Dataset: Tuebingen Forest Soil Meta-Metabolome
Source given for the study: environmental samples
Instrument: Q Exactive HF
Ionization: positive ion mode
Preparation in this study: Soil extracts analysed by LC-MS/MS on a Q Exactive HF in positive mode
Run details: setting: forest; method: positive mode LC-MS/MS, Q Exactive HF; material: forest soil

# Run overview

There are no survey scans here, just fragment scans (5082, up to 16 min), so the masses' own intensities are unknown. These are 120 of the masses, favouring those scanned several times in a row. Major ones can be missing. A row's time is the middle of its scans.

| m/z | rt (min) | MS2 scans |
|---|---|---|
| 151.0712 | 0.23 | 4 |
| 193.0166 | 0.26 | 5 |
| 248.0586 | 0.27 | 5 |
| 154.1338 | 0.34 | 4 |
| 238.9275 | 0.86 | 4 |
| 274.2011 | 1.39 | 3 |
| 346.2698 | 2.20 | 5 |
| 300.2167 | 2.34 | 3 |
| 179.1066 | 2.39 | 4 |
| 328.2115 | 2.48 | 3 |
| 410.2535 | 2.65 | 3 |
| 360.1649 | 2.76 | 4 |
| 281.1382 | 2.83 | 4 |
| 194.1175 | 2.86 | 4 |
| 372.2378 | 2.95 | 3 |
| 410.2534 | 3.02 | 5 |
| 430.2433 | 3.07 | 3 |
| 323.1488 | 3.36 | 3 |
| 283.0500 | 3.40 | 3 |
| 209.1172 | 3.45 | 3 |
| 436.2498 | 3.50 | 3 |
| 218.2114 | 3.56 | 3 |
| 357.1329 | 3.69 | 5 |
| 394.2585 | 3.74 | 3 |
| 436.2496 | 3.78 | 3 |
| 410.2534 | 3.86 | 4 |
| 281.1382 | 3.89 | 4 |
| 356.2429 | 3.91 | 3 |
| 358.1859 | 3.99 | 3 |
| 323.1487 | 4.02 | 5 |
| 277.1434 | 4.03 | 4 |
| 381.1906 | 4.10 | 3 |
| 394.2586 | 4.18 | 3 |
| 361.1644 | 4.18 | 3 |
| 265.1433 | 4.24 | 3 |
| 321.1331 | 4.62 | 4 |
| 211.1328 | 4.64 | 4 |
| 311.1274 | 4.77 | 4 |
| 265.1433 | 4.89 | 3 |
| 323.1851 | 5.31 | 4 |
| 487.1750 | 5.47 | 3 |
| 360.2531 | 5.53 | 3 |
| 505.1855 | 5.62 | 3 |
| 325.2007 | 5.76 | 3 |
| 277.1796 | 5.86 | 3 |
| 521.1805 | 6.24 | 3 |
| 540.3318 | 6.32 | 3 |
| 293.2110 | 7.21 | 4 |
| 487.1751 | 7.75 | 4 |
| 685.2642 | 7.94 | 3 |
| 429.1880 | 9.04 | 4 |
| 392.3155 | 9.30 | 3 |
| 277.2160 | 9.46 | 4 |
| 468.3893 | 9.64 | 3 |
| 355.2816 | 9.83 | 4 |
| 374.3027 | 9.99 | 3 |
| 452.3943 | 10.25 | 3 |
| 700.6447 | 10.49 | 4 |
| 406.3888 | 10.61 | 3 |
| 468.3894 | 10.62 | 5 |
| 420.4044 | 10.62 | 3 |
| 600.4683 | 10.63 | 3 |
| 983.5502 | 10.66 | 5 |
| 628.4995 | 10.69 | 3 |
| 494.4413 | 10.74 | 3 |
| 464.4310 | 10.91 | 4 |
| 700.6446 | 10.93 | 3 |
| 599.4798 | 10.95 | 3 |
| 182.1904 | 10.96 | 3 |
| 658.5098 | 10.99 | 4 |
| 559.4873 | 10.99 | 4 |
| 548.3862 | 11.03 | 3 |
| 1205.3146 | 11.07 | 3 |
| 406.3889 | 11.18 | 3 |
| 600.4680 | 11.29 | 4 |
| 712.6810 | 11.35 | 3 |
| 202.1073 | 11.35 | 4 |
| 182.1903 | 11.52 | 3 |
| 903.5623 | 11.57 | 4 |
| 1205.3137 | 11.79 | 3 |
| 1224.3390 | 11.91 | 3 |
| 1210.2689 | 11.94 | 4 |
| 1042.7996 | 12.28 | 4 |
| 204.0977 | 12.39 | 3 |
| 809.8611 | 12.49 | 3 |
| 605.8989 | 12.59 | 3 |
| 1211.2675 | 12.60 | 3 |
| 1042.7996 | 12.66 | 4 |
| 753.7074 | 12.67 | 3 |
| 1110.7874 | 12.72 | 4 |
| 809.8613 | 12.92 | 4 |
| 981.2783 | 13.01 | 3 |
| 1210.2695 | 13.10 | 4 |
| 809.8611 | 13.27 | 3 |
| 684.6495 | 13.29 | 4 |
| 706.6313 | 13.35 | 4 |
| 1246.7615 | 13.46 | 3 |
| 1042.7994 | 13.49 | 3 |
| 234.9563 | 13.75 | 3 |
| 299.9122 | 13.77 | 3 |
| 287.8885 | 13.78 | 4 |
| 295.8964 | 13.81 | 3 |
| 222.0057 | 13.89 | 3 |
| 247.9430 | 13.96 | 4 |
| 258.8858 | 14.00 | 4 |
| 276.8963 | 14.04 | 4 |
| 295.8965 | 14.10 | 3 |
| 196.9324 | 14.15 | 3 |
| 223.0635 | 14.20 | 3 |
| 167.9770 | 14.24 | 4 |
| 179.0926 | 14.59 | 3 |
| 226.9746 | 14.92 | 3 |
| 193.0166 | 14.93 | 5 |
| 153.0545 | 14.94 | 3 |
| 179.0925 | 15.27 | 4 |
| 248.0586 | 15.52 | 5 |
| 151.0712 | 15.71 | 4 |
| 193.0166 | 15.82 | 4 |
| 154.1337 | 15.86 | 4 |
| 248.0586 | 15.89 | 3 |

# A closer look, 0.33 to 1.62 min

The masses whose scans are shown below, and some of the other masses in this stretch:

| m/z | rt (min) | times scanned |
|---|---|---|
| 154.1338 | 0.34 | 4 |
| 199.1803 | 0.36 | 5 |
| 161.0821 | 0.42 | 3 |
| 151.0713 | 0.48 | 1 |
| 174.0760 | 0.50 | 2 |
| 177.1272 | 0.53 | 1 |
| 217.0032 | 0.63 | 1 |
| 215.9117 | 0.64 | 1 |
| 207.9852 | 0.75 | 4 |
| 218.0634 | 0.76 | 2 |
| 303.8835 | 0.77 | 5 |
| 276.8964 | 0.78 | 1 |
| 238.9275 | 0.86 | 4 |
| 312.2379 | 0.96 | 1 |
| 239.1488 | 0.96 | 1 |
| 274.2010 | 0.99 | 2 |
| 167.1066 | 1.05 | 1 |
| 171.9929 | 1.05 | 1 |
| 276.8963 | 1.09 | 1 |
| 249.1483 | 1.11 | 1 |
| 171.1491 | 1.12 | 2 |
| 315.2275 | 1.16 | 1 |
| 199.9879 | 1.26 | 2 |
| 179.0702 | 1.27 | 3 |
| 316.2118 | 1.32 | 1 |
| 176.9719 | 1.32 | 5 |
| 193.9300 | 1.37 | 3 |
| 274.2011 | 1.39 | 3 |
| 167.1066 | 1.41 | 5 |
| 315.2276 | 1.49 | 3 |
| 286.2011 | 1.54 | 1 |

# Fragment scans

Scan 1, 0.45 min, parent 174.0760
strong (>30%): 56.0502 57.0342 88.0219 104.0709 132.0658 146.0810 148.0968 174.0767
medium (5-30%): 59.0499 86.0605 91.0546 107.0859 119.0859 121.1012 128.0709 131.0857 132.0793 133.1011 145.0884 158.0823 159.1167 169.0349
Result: Ion formula C7H12NO4+; adduct and structure open. (p = 0.98).
Assigned peaks:
  56.0502: C3H6N+
  57.0342: C3H5O+
  59.0499: C3H7O+
  86.0605: C4H8NO+
  104.0709: C4H10NO2+
  128.0709: C6H10NO2+
  132.0658: C5H10NO3+
  146.0810: C6H12NO3+
  174.0767: C7H12NO4+ precursor
Chance of each structure for C7H11NO4 [M+H]+:
  2-(2-oxobutanoylamino)propanoic acid, CCC(=O)C(=O)NC(C)C(=O)O, p=0.12
  other, p=0.88

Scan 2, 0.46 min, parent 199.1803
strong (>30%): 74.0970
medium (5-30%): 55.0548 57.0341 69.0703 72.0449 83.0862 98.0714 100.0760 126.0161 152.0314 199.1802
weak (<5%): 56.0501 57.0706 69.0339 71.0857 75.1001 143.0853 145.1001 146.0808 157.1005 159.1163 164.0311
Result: C11H23N2O+; most likely C11H22N2O as [M+H]+. No structure assigned. (p = 0.96).
Assigned peaks:
  55.0548: C4H7+
  57.0341: C3H5O+
  69.0339: C4H5O+
  69.0703: C5H9+
  72.0449: C3H6NO+
  74.0970: C4H12N+
  83.0862: C6H11+
  100.0760: C5H10NO+
  199.1802: C11H23N2O+ precursor
Chance of each structure for C11H22N2O [M+H]+:
  3-cyclohexyl-1,1-diethylurea, CCN(CC)C(=O)NC1CCCCC1, p=0.19
  other, p=0.81

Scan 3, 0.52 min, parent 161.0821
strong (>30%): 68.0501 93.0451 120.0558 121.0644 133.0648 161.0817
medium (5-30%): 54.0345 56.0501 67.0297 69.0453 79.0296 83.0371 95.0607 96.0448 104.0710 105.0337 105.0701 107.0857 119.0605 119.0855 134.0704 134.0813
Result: Ion formula C8H9N4+; adduct and structure open. (p = 0.96).
Assigned peaks:
  54.0345: C3H4N+
  56.0501: C3H6N+
  67.0297: C3H3N2+
  68.0501: C4H6N+
  69.0453: C3H5N2+
  79.0296: C4H3N2+
  93.0451: C5H5N2+
  95.0607: C5H7N2+
  119.0605: C7H7N2+
  120.0558: C6H6N3+
  121.0644: C6H7N3+•
  161.0817: C8H9N4+ precursor

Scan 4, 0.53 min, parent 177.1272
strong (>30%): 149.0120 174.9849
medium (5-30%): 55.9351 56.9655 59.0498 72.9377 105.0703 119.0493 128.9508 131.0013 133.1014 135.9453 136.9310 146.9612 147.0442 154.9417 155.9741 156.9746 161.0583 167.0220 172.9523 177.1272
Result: C12H17O+; most likely C12H16O as [M+H]+. No structure assigned. Much of the strong signal is not assigned to this ion.

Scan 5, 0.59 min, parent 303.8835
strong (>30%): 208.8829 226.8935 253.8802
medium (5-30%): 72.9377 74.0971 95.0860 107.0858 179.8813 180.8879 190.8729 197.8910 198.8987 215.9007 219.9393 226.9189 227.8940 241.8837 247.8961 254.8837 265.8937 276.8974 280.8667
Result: Likely inorganic or metal-containing ion. (p = 0.80)

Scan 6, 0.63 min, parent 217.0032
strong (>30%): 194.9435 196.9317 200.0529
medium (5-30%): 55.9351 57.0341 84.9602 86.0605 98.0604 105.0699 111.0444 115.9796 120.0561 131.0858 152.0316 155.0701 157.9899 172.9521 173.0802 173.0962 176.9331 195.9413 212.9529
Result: Unknown.

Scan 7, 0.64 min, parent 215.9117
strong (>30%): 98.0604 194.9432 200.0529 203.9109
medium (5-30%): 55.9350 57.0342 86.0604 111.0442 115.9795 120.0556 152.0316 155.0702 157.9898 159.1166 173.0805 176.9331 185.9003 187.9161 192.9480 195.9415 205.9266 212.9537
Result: Likely inorganic or metal-containing ion. (p = 0.80)

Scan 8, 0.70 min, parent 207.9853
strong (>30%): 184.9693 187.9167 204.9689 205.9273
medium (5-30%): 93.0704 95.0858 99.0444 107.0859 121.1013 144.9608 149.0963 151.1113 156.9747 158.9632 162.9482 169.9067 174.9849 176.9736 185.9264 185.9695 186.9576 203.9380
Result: Unknown.

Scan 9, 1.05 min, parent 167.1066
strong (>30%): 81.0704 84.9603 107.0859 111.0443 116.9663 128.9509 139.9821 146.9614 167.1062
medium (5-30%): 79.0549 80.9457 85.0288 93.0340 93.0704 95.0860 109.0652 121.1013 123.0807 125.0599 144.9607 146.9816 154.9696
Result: C10H15O2+; most likely C10H14O2 as [M+H]+. No structure assigned. Much of the strong signal is not assigned to this ion.

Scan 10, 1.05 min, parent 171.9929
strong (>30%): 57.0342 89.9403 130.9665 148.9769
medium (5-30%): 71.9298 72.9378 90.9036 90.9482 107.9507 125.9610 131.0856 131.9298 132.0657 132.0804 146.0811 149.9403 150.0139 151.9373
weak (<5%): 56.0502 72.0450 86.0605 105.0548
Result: Probably not a sample metabolite as such: iron adduct ion, FeC4H8N2O2+. (p = 0.94)

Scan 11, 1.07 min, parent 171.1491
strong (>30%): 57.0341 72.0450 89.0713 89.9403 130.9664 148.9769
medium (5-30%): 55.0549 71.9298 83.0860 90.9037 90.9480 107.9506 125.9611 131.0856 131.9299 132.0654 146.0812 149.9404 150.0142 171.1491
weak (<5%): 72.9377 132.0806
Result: Best ion formula, uncertain: C9H19N2O+. Much of the strong signal is not assigned to this ion.

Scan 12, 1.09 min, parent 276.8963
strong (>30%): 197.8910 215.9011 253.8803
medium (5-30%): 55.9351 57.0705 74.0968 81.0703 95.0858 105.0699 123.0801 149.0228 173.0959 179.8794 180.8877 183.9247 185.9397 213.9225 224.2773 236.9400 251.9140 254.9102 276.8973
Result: Small ions: 74.0968 C4H12N+.

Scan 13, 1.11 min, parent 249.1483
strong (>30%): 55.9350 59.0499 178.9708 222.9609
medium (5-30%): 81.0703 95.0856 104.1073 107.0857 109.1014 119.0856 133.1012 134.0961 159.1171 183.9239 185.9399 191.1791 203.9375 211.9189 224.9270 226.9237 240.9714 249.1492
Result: Best ion formula, uncertain: C15H21O3+. The call may need more than this one scan. Much of the strong signal is not assigned to this ion.

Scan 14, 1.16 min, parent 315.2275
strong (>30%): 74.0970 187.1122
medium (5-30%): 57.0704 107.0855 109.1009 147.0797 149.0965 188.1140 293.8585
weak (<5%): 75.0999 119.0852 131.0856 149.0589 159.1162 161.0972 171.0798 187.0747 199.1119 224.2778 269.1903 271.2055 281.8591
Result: Best ion formula, uncertain: C16H31N2O4+. Another ion of the same compound would help confirm this. (p = 0.68).
Assigned peaks:
  57.0704: C4H9+
  74.0970: C4H12N+
  107.0855: C8H11+
  109.1009: C8H13+
  187.1122: C13H15O+

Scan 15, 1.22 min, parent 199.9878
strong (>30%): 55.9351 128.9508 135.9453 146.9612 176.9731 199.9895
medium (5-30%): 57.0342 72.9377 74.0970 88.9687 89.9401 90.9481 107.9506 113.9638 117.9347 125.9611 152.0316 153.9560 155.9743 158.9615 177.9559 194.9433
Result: Likely inorganic or metal-containing ion. (p = 0.80)

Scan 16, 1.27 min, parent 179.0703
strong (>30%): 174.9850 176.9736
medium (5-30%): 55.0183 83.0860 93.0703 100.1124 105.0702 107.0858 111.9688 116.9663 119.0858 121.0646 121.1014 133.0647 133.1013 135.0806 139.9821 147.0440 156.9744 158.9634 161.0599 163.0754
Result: C10H11O3+; most likely C10H10O3 as [M+H]+. No structure assigned. Much of the strong signal is not assigned to this ion.

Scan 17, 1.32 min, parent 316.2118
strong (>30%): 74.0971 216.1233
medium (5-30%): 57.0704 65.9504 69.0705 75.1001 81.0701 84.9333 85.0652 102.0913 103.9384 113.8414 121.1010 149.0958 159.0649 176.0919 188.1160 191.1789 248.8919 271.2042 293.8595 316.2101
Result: C16H30NO5+; most likely C16H29NO5 as [M+H]+. No structure assigned. (p = 0.85).
Assigned peaks:
  57.0704: C4H9+
  69.0705: C5H9+
  74.0971: C4H12N+
  81.0701: C6H9+
  85.0652: C5H9O+
  102.0913: C5H12NO+
  159.0649: C7H11O4+
  176.0919: C7H14NO4+
  191.1789: C14H23+
  216.1233: C10H18NO4+
  316.2101: C16H30NO5+ precursor
Chance of each structure for C16H29NO5 [M+H]+:
  COC(=O)CCC(=O)OCCN1C(C)(C)CC(O)CC1(C)C, p=0.45
  C=C(CC(=O)OC)OOCCN1C(C)(C)CC(O)CC1(C)C, p=0.14
  CC1(C)CC(O)CC(C)(C)N1CCOC(=O)CCCC(=O)O (in silico), p=0.03
  other, p=0.38

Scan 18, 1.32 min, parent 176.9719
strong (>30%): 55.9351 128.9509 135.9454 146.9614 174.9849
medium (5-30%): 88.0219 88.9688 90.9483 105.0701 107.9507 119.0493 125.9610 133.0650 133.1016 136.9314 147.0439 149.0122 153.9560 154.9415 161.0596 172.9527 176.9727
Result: Probably not a sample metabolite as such: iron adduct ion, FeC4H6N2ONa+. (p = 0.95)

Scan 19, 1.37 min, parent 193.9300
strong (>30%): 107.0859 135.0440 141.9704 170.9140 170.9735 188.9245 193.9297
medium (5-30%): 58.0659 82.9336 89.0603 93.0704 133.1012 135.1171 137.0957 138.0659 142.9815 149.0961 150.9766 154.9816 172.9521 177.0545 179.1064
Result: Not annotated.

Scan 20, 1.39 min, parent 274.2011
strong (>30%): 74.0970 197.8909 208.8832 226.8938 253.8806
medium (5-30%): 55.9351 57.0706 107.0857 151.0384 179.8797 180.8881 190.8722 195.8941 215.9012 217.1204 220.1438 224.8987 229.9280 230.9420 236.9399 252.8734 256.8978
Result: Ion formula C14H28NO4+; adduct and structure open. Much of the strong signal is not assigned to this ion.

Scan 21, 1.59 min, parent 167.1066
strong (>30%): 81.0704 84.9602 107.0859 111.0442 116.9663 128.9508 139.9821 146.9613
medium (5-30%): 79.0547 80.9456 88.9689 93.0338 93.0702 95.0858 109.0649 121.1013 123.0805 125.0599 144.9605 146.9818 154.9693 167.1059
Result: C10H15O2+; most likely C10H14O2 as [M+H]+. No structure assigned. Much of the strong signal is not assigned to this ion.

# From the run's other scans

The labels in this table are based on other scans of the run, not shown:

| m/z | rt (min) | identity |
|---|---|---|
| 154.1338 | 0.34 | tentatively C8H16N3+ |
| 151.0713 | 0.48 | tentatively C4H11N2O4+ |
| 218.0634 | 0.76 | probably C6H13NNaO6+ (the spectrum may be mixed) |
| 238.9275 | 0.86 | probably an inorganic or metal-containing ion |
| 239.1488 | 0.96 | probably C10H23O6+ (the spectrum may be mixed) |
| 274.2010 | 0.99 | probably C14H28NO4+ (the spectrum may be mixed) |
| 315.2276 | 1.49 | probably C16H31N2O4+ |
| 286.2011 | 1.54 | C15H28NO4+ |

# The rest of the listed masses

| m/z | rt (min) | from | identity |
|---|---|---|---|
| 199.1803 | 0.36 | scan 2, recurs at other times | probably C11H22N2O [M+H]+ (perhaps background, or a peak's tail) |
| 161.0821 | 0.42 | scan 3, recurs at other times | C8H9N4+ (perhaps background, or a peak's tail) |
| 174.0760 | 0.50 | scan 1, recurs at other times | C7H12NO4+ (perhaps background, or a peak's tail) |
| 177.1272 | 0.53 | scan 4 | probably C12H16O [M+H]+ (the spectrum may be mixed) |
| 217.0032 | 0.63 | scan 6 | unassigned |
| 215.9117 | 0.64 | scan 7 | probably an inorganic or metal-containing ion |
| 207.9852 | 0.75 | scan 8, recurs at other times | unassigned (perhaps background, or a peak's tail) |
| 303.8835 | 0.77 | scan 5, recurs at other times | probably an inorganic or metal-containing ion (perhaps background, or a peak's tail) |
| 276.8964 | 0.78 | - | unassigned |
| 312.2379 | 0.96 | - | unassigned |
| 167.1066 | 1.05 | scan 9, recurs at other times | probably C10H14O2 [M+H]+ (the spectrum may be mixed) (perhaps background, or a peak's tail) |
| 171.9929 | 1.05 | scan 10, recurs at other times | probably an iron adduct ion (perhaps background, or a peak's tail) |
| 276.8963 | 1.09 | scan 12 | unassigned |
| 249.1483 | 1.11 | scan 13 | tentatively C15H21O3+ (the spectrum may be mixed) |
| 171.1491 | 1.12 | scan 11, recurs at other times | tentatively C9H19N2O+ (the spectrum may be mixed) (perhaps background, or a peak's tail) |
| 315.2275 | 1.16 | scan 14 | tentatively C16H31N2O4+ |
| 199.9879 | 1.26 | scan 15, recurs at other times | probably an inorganic or metal-containing ion (perhaps background, or a peak's tail) |
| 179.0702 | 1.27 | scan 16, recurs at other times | probably C10H10O3 [M+H]+ (the spectrum may be mixed) (perhaps background, or a peak's tail) |
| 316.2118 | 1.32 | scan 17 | probably C16H29NO5 [M+H]+ |
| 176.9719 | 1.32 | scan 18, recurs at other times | probably an iron adduct ion (perhaps background, or a peak's tail) |
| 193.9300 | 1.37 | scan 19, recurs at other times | unassigned (perhaps background, or a peak's tail) |
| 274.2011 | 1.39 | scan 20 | probably C14H28NO4+ (the spectrum may be mixed) |
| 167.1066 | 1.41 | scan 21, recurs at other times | probably C10H14O2 [M+H]+ (the spectrum may be mixed) (perhaps background, or a peak's tail) |